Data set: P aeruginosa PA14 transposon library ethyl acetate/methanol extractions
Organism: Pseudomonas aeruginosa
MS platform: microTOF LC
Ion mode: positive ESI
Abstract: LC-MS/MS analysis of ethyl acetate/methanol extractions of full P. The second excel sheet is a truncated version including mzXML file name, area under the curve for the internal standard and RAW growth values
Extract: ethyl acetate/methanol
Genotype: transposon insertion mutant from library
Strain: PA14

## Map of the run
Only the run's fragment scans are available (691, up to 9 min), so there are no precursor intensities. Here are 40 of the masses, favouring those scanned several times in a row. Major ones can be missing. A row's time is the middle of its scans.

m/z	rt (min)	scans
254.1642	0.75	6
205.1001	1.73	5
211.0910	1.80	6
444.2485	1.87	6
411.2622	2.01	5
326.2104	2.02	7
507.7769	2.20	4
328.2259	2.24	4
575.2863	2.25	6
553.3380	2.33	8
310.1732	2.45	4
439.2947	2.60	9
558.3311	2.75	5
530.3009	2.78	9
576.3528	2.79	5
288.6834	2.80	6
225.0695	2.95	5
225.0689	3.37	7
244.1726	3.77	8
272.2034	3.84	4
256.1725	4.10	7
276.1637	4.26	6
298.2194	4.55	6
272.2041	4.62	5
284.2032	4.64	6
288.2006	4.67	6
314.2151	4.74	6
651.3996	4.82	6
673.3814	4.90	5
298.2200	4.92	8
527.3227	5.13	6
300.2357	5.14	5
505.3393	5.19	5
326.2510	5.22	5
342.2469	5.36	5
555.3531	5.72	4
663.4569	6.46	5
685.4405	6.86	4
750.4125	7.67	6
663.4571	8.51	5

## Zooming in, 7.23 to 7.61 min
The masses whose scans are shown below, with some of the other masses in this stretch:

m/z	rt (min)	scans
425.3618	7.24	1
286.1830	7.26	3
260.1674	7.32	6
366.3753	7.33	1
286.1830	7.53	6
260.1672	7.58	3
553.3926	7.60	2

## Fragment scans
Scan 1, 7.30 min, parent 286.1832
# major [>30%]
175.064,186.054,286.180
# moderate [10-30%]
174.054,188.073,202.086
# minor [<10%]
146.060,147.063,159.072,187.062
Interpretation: Probably not a sample metabolite as such: calcium adduct ion, CaC15H29NNa+.

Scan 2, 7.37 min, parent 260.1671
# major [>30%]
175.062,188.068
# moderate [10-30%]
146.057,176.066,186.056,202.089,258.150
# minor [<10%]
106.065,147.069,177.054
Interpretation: Likely formula C16H21NO2 ([M+H]+, ion C16H22NO2+).

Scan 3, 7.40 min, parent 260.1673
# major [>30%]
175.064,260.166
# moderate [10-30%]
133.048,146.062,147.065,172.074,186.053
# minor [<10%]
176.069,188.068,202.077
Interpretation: Likely formula C16H21NO2 ([M+H]+, ion C16H22NO2+).

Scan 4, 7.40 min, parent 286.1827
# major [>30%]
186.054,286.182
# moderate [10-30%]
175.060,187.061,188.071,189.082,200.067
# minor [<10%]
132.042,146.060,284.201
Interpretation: Tentative composition C18H24NO2+. A better scan would help confirm this.
Peak assignments:
m/z 146.060 C9H8NO+ (loss of C9H16O)
m/z 186.054 C11H8NO2+ (loss of C7H16)
m/z 188.071 C11H10NO2+ (loss of C7H14)
m/z 286.182 precursor
Chance of each structure for C18H23NO2 [M+H]+:
20% 1-hydroxy-2-(non-1-en-1-yl)quinolin-4-one, CCCCCCCC=Cc1cc(=O)c2ccccc2n1O
7% CCCCCCCC=Cc1[nH]c2ccccc2c(=O)c1O (in silico)
73% not listed

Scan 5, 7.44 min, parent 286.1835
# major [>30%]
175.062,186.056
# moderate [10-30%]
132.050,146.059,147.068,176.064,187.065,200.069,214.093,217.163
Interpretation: Tentative composition C18H24NO2+. A better scan would help confirm this.
Peak assignments:
m/z 146.059 C9H8NO+ (loss of C9H16O)
m/z 186.056 C11H8NO2+ (loss of C7H16)
m/z 200.069 C12H10NO2+ (loss of C6H14)

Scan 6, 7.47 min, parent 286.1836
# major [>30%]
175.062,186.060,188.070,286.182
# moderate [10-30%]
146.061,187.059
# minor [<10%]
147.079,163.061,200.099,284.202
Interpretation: Probably not a sample metabolite as such: calcium adduct ion, CaC15H29NNa+.

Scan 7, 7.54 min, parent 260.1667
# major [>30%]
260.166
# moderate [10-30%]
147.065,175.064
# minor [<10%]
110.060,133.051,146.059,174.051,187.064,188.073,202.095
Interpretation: Tentatively 2-heptyl-3-hydroxy-4(1H)-Quinolone, CCCCCCCc1nc2ccccc2c(O)c1O (C16H21NO2, [M+H]+).
Peak assignments:
m/z 110.060 C6H8NO+ (loss of C10H14O)
m/z 146.059 C9H8NO+ (loss of C7H14O)
m/z 188.073 C11H10NO2+ (loss of C5H12)
m/z 260.166 precursor
Chance of each structure for C16H21NO2 [M+H]+:
61% 2-heptyl-3-hydroxy-4(1H)-Quinolone, CCCCCCCc1nc2ccccc2c(O)c1O
39% not listed

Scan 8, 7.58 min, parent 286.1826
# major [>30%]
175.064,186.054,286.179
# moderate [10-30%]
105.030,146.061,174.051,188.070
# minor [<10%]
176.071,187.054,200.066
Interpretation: Likely formula C18H23NO2 ([M+H]+, ion C18H24NO2+). A better scan would help confirm this.
Peak assignments:
m/z 146.061 C9H8NO+ (loss of C9H16O)
m/z 176.071 C10H10NO2+ (loss of C8H14)
m/z 186.054 C11H8NO2+ (loss of C7H16)
m/z 188.070 C11H10NO2+ (loss of C7H14)
m/z 286.179 precursor
Chance of each structure for C18H23NO2 [M+H]+:
27% 1-hydroxy-2-(non-1-en-1-yl)quinolin-4-one, CCCCCCCC=Cc1cc(=O)c2ccccc2n1O
5% CCCCCCCC=Cc1[nH]c2ccccc2c(=O)c1O (in silico)
68% not listed

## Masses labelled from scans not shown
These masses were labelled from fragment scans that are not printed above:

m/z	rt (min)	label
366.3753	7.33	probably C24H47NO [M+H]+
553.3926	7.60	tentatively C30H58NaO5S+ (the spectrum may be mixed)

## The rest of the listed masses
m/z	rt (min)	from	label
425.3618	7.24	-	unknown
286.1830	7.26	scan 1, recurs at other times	probably a calcium adduct ion (perhaps background, or a peak's tail)
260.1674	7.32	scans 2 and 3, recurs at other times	probably C16H21NO2 [M+H]+ (perhaps background, or a peak's tail)
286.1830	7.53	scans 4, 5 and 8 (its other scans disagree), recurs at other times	probably C18H23NO2 [M+H]+ (perhaps background, or a peak's tail)
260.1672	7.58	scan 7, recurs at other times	tentatively 2-heptyl-3-hydroxy-4(1H)-Quinolone, C16H21NO2 [M+H]+ (perhaps background, or a peak's tail)